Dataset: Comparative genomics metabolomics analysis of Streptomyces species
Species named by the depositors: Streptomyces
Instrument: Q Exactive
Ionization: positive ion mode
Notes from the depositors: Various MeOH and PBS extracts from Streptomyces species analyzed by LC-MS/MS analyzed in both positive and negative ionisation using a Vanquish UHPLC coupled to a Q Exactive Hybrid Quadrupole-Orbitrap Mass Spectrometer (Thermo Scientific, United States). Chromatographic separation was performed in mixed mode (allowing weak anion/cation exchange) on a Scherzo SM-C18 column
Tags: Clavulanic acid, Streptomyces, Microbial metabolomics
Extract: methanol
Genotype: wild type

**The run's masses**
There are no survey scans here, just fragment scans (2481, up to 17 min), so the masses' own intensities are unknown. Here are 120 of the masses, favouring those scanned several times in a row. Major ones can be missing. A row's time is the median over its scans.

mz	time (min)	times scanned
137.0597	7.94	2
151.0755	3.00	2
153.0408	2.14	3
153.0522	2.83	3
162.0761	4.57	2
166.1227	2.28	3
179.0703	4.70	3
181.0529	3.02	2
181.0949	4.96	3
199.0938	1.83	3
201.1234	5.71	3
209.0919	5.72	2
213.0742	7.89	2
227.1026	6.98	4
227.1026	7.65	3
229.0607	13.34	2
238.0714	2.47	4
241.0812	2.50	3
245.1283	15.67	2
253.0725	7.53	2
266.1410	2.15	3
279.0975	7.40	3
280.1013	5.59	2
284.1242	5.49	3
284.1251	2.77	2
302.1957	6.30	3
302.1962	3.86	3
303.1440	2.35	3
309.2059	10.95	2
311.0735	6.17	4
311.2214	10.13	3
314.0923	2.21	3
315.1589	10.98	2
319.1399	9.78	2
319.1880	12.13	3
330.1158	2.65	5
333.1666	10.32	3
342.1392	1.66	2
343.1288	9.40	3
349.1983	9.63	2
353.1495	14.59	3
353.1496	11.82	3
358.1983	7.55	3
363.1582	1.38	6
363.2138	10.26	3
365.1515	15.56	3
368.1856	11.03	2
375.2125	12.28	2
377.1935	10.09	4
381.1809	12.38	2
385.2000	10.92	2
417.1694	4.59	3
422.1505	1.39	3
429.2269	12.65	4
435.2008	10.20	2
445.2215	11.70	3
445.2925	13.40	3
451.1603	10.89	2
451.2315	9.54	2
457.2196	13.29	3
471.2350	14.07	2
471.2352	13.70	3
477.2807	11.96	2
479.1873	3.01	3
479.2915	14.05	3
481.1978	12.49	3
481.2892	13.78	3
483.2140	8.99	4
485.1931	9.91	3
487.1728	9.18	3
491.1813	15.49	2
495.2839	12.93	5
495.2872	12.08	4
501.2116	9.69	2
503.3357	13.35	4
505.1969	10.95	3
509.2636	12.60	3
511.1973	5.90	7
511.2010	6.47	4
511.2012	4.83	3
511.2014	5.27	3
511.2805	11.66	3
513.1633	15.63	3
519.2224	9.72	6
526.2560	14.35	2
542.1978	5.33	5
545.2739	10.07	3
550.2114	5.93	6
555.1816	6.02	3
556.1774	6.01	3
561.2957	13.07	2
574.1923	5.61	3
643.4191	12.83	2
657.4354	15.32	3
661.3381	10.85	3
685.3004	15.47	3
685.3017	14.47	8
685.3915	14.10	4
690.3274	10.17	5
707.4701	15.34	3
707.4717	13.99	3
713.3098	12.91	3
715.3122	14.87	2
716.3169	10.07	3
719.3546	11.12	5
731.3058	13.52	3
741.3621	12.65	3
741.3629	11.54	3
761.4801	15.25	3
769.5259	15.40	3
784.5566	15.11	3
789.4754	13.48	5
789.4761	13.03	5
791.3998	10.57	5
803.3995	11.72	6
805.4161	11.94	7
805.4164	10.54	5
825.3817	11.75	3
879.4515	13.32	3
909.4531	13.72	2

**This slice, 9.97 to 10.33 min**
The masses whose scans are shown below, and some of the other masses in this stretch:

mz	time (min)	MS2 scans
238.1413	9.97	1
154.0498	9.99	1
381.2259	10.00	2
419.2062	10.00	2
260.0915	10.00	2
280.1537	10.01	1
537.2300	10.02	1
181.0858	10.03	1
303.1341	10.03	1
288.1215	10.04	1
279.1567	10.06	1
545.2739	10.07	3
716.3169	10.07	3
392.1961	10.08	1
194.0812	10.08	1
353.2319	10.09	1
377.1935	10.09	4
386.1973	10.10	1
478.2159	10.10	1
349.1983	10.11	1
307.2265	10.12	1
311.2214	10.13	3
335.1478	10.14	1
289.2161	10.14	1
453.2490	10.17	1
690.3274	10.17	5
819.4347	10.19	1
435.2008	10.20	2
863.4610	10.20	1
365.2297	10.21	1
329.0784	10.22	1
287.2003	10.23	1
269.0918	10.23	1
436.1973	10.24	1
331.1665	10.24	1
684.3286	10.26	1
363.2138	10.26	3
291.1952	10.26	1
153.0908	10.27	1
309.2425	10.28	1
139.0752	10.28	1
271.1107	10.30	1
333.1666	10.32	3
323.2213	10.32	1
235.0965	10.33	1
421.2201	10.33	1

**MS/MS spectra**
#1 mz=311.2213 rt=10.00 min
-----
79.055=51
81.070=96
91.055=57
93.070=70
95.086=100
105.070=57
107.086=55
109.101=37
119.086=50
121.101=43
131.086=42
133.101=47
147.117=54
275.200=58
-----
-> The ion is best explained as C18H31O4+.
Assigned peaks:
- 275.200 C18H27O2+ (loss of 2 H2O)
- 147.117 C11H15+
- 133.101 C10H13+
- 131.086 C10H11+
- 121.101 C9H13+
- 119.086 C9H11+
- 109.101 C8H13+
- 107.086 C8H11+
- 105.070 C8H9+
- 95.086 C7H11+
- 93.070 C7H9+
- 91.055 C7H7+
- 81.070 C6H9+
- 79.055 C6H7+

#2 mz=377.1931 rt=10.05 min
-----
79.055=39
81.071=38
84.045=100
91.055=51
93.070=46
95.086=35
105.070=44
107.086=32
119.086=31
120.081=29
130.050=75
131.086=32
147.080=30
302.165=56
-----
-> Fragments with one fitting formula: 131.086 C10H11+, 130.050 C5H8NO3+, 120.081 C8H10N+, 119.086 C9H11+, 107.086 C8H11+, 105.070 C8H9+, 95.086 C7H11+, 93.070 C7H9+, 91.055 C7H7+, 84.045 C4H6NO+. Often a marker: 120.081 (phenylalanine immonium), 91.055 (benzyl or tropylium), 84.045 (glutamate or glutamine fragment); isomers are possible.

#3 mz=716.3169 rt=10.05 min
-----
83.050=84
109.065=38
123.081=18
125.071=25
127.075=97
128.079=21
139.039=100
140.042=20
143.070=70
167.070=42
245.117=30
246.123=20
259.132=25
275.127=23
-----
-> Fragments with one fitting formula: 167.070 C9H11O3+, 143.070 C7H11O3+, 139.039 C7H7O3+, 127.075 C7H11O2+, 125.071 C6H9N2O+, 123.081 C8H11O+, 109.065 C7H9O+, 83.050 C5H7O+.

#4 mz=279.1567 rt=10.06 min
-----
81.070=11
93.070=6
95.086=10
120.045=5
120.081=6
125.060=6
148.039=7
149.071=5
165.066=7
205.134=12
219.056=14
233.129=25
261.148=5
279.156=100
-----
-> Mass differences fit H2O to 261.148. Fragments with one fitting formula: 125.060 C7H9O2+, 120.081 C8H10N+, 95.086 C7H11+, 93.070 C7H9+, 81.070 C6H9+. Often a marker: 120.081 (phenylalanine immonium); isomers are possible.

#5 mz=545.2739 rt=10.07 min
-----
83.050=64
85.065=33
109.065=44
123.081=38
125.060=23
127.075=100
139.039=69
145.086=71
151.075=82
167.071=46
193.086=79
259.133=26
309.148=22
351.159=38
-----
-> Ion formula probably C30H41O9+.
Assigned peaks:
- 351.159 C22H23O4+
- 259.133 C16H19O3+
- 193.086 C11H13O3+
- 167.071 C9H11O3+
- 151.075 C9H11O2+
- 145.086 C7H13O3+
- 139.039 C7H7O3+
- 127.075 C7H11O2+
- 125.060 C7H9O2+
- 123.081 C8H11O+
- 109.065 C7H9O+
- 85.065 C5H9O+
- 83.050 C5H7O+

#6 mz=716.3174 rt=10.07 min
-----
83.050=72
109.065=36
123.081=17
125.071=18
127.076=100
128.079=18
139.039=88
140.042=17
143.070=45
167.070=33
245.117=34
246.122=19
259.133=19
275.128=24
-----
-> Fragments with one fitting formula: 143.070 C7H11O3+, 139.039 C7H7O3+, 127.076 C7H11O2+, 125.071 C6H9N2O+, 123.081 C8H11O+, 109.065 C7H9O+, 83.050 C5H7O+. Candidate ion formulas, none certain: C39H46N3O10+ 0.14.

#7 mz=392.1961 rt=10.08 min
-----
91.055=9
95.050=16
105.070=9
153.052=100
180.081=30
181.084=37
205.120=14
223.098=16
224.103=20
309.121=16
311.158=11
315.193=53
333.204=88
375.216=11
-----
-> Fragments with one fitting formula: 105.070 C8H9+, 95.050 C6H7O+, 91.055 C7H7+.

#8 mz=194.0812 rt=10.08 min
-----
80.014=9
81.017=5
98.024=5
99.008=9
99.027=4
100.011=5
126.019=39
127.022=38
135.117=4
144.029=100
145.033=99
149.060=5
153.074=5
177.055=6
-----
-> Ion C10H12NO3+, likely [M+H]+ of C10H11NO3; structure open. Much of the strong signal is not assigned to this ion.

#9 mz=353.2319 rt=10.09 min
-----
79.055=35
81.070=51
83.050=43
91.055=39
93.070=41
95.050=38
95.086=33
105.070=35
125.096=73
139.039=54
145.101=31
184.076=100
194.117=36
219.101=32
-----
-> Fragments with one fitting formula: 145.101 C11H13+, 139.039 C7H7O3+, 125.096 C8H13O+, 105.070 C8H9+, 95.086 C7H11+, 95.050 C6H7O+, 93.070 C7H9+, 91.055 C7H7+, 83.050 C5H7O+, 81.070 C6H9+, 79.055 C6H7+. Often a marker: 91.055 (benzyl or tropylium); isomers are possible.

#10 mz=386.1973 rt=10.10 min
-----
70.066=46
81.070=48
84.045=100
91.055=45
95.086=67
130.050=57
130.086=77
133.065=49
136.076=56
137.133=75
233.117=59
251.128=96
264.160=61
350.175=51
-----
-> Candidate ion formulas, none certain: C22H28NO5+ 0.74. If C22H28NO5+: fragment formulas: 350.175 C22H24NO3+, 264.160 C15H22NO3+, 251.128 C14H19O4+, 233.117 C14H17O3+, 137.133 C10H17+, 136.076 C8H10NO+, 133.065 C9H9O+, 130.086 C6H12NO2+, 130.050 C5H8NO3+, 95.086 C7H11+, 91.055 C7H7+, 84.045 C4H6NO+, 81.070 C6H9+, 70.066 C4H8N+.

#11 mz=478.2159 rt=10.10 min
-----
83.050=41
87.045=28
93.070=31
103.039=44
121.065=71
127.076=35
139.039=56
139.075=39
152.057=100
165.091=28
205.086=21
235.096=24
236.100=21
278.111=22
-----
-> Fragments with one fitting formula: 139.039 C7H7O3+, 127.076 C7H11O2+, 121.065 C8H9O+, 103.039 C4H7O3+, 93.070 C7H9+, 87.045 C4H7O2+, 83.050 C5H7O+.

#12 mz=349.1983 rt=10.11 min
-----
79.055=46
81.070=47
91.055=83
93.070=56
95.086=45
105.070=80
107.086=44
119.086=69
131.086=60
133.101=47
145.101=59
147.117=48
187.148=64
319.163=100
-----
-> Fragments with one fitting formula: 147.117 C11H15+, 145.101 C11H13+, 133.101 C10H13+, 131.086 C10H11+, 119.086 C9H11+, 107.086 C8H11+, 105.070 C8H9+, 95.086 C7H11+, 93.070 C7H9+, 91.055 C7H7+, 81.070 C6H9+, 79.055 C6H7+. Often a marker: 91.055 (benzyl or tropylium); isomers are possible.

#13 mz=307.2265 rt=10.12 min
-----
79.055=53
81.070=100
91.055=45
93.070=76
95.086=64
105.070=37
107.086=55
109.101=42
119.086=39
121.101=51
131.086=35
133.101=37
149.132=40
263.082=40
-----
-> Tentatively the lipid MG 16:3 (C19H32O4, [M+H-H2O]+).
Assigned peaks:
- 149.132 C11H17+
- 133.101 C10H13+
- 131.086 C10H11+
- 121.101 C9H13+
- 119.086 C9H11+
- 109.101 C8H13+
- 107.086 C8H11+
- 105.070 C8H9+
- 95.086 C7H11+
- 93.070 C7H9+
- 91.055 C7H7+
- 81.070 C6H9+
- 79.055 C6H7+

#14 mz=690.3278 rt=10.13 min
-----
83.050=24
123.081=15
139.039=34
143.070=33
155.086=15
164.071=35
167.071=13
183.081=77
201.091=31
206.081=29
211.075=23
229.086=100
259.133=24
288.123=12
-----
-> Candidate ion formulas, none certain: C39H48NO10+ 0.53. The first would be C39H47NO10 as [M+H]+. If C39H48NO10+: assigned product ions: 288.123 C16H18NO4+, 259.133 C16H19O3+, 229.086 C14H13O3+, 211.075 C14H11O2+, 206.081 C11H12NO3+, 201.091 C13H13O2+, 183.081 C13H11O+, 167.071 C9H11O3+, 164.071 C9H10NO2+, 155.086 C12H11+, 143.070 C7H11O3+, 139.039 C7H7O3+, 123.081 C8H11O+, 83.050 C5H7O+.

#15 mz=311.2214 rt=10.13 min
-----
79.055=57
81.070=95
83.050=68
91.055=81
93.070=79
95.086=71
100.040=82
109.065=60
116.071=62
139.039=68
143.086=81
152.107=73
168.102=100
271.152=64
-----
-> Fragments with one fitting formula: 139.039 C7H7O3+, 109.065 C7H9O+, 100.040 C4H6NO2+, 95.086 C7H11+, 93.070 C7H9+, 91.055 C7H7+, 83.050 C5H7O+, 81.070 C6H9+, 79.055 C6H7+. Often a marker: 91.055 (benzyl or tropylium); isomers are possible.

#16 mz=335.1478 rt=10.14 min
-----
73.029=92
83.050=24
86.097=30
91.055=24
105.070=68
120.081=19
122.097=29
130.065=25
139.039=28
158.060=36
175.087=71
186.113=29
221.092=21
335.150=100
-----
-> Fragments with one fitting formula: 139.039 C7H7O3+, 130.065 C9H8N+, 122.097 C8H12N+, 120.081 C8H10N+, 105.070 C8H9+, 91.055 C7H7+, 86.097 C5H12N+, 83.050 C5H7O+. Often a marker: 130.065 (indole methylene), 120.081 (phenylalanine immonium), 91.055 (benzyl or tropylium); isomers are possible.

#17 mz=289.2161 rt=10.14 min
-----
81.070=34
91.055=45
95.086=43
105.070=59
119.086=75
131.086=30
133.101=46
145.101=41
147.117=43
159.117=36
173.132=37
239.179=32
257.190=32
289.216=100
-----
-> Ion formula C19H29O2+; adduct and structure open.
Assigned peaks:
- 289.216 precursor
- 257.190 C18H25O+ (loss of CH4O)
- 239.179 C18H23+
- 173.132 C13H17+
- 159.117 C12H15+
- 147.117 C11H15+
- 145.101 C11H13+
- 133.101 C10H13+
- 131.086 C10H11+
- 119.086 C9H11+
- 105.070 C8H9+
- 95.086 C7H11+
- 91.055 C7H7+
- 81.070 C6H9+

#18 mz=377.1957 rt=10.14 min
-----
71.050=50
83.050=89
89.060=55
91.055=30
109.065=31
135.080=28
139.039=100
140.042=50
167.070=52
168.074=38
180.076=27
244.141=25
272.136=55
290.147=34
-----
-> Ion C21H29O6+, likely [M+H]+ of C21H28O6; structure open.
Ranked candidates for C21H28O6 [M+H]+:
- 0.38 COc1cc(=O)oc(C=CC=CC(C)=CC2(C)OC(C)C(C)(O)C2O)c1C
- 0.62 other
Assigned peaks:
- 167.070 C9H11O3+
- 139.039 C7H7O3+
- 135.080 C9H11O+
- 109.065 C7H9O+
- 91.055 C7H7+
- 83.050 C5H7O+
- 71.050 C4H7O+

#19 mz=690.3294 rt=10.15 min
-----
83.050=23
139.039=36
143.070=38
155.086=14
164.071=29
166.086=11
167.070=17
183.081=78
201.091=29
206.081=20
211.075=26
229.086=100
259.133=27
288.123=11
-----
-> Fragments with one fitting formula: 167.070 C9H11O3+, 166.086 C9H12NO2+, 155.086 C12H11+, 143.070 C7H11O3+, 139.039 C7H7O3+. Candidate ion formulas, none certain: C36H52NO10S+ 0.09.

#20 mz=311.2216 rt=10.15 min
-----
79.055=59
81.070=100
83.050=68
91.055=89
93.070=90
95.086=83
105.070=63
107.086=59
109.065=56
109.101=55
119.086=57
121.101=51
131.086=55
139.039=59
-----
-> Fragments with one fitting formula: 139.039 C7H7O3+, 121.101 C9H13+, 119.086 C9H11+, 109.101 C8H13+, 109.065 C7H9O+, 107.086 C8H11+, 105.070 C8H9+, 95.086 C7H11+, 93.070 C7H9+, 91.055 C7H7+, 83.050 C5H7O+, 81.070 C6H9+, 79.055 C6H7+. Often a marker: 91.055 (benzyl or tropylium); isomers are possible.

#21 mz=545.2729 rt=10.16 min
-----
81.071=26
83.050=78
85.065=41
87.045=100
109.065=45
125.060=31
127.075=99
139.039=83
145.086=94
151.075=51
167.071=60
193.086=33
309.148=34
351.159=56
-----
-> Fragments with one fitting formula: 167.071 C9H11O3+, 145.086 C7H13O3+, 139.039 C7H7O3+, 127.075 C7H11O2+, 125.060 C7H9O2+, 109.065 C7H9O+, 87.045 C4H7O2+, 85.065 C5H9O+, 83.050 C5H7O+.

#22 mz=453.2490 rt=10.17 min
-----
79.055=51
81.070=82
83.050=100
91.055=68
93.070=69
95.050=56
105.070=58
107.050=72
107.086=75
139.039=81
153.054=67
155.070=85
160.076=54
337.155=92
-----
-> Fragments with one fitting formula: 155.070 C8H11O3+, 153.054 C8H9O3+, 139.039 C7H7O3+, 107.086 C8H11+, 107.050 C7H7O+, 105.070 C8H9+, 95.050 C6H7O+, 93.070 C7H9+, 91.055 C7H7+, 83.050 C5H7O+, 81.070 C6H9+, 79.055 C6H7+. Often a marker: 91.055 (benzyl or tropylium); isomers are possible. Candidate ion formulas, none certain: C25H33N4O4+ 0.08.

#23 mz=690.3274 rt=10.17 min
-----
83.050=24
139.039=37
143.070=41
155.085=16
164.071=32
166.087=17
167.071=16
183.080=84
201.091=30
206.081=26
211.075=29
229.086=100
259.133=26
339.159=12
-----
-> Candidate ion formulas, none certain: C39H48NO10+ 0.52. The first would be C39H47NO10 as [M+H]+. If C39H48NO10+: assigned product ions: 339.159 C21H23O4+, 259.133 C16H19O3+, 229.086 C14H13O3+, 211.075 C14H11O2+, 206.081 C11H12NO3+, 201.091 C13H13O2+, 183.080 C13H11O+, 167.071 C9H11O3+, 166.087 C9H12NO2+, 164.071 C9H10NO2+, 155.085 C12H11+, 143.070 C7H11O3+, 139.039 C7H7O3+, 83.050 C5H7O+.

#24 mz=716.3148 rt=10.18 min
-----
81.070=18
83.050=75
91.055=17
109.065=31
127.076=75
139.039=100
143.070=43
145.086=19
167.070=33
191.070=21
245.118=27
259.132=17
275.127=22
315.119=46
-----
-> Fragments with one fitting formula: 145.086 C7H13O3+, 143.070 C7H11O3+, 139.039 C7H7O3+, 127.076 C7H11O2+, 109.065 C7H9O+, 83.050 C5H7O+, 81.070 C6H9+.

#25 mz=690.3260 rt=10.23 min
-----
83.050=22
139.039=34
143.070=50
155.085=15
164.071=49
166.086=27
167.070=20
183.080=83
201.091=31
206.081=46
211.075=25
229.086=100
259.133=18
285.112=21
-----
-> Fragments with one fitting formula: 166.086 C9H12NO2+, 155.085 C12H11+, 143.070 C7H11O3+, 139.039 C7H7O3+, 83.050 C5H7O+.

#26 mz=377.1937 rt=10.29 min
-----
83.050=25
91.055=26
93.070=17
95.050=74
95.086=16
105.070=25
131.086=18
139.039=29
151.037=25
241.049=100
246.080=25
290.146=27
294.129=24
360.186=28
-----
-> Ion formula probably C19H30NaO6+.
Assigned peaks:
- 151.037 C6H8NaO3+
- 139.039 C7H7O3+
- 131.086 C10H11+
- 105.070 C8H9+
- 95.086 C7H11+
- 95.050 C6H7O+
- 93.070 C7H9+
- 91.055 C7H7+
- 83.050 C5H7O+

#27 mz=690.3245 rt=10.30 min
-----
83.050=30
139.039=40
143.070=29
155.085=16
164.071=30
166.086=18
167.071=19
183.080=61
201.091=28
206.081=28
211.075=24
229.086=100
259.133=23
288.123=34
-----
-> Fragments with one fitting formula: 167.071 C9H11O3+, 143.070 C7H11O3+, 139.039 C7H7O3+, 83.050 C5H7O+. Candidate ion formulas, none certain: C37H49NNaO10+ 0.25.

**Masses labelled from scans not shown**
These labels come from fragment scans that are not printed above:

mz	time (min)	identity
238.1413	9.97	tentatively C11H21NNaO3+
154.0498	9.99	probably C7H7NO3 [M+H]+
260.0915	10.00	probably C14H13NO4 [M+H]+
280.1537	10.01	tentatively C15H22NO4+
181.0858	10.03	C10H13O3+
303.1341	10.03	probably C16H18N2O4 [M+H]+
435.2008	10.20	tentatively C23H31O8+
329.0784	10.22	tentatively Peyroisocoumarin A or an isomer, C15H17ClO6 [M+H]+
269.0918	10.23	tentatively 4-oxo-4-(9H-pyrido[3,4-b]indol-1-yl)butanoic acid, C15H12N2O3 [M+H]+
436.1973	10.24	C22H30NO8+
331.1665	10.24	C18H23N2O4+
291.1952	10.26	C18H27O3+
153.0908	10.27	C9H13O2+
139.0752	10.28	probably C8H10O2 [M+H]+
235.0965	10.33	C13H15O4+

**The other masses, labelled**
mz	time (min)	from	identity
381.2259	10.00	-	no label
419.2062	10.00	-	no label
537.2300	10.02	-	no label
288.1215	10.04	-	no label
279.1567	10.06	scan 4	no label
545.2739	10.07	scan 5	tentatively C30H41O9+
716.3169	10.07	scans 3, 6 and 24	no label
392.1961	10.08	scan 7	no label
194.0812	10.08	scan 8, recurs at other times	probably C10H11NO3 [M+H]+ (the spectrum may be mixed) (perhaps background, or a peak's tail)
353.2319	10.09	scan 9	no label
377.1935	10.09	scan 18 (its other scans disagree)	probably C21H28O6 [M+H]+
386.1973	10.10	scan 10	no label
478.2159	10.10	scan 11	no label
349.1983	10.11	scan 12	no label
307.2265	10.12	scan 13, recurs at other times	tentatively MG 16:3, C19H32O4 [M+H-H2O]+ (perhaps background, or a peak's tail)
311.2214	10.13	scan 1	C18H31O4+
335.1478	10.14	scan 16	no label
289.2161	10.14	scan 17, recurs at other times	C19H29O2+ (perhaps background, or a peak's tail)
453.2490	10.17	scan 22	no label
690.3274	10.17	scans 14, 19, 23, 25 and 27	no label
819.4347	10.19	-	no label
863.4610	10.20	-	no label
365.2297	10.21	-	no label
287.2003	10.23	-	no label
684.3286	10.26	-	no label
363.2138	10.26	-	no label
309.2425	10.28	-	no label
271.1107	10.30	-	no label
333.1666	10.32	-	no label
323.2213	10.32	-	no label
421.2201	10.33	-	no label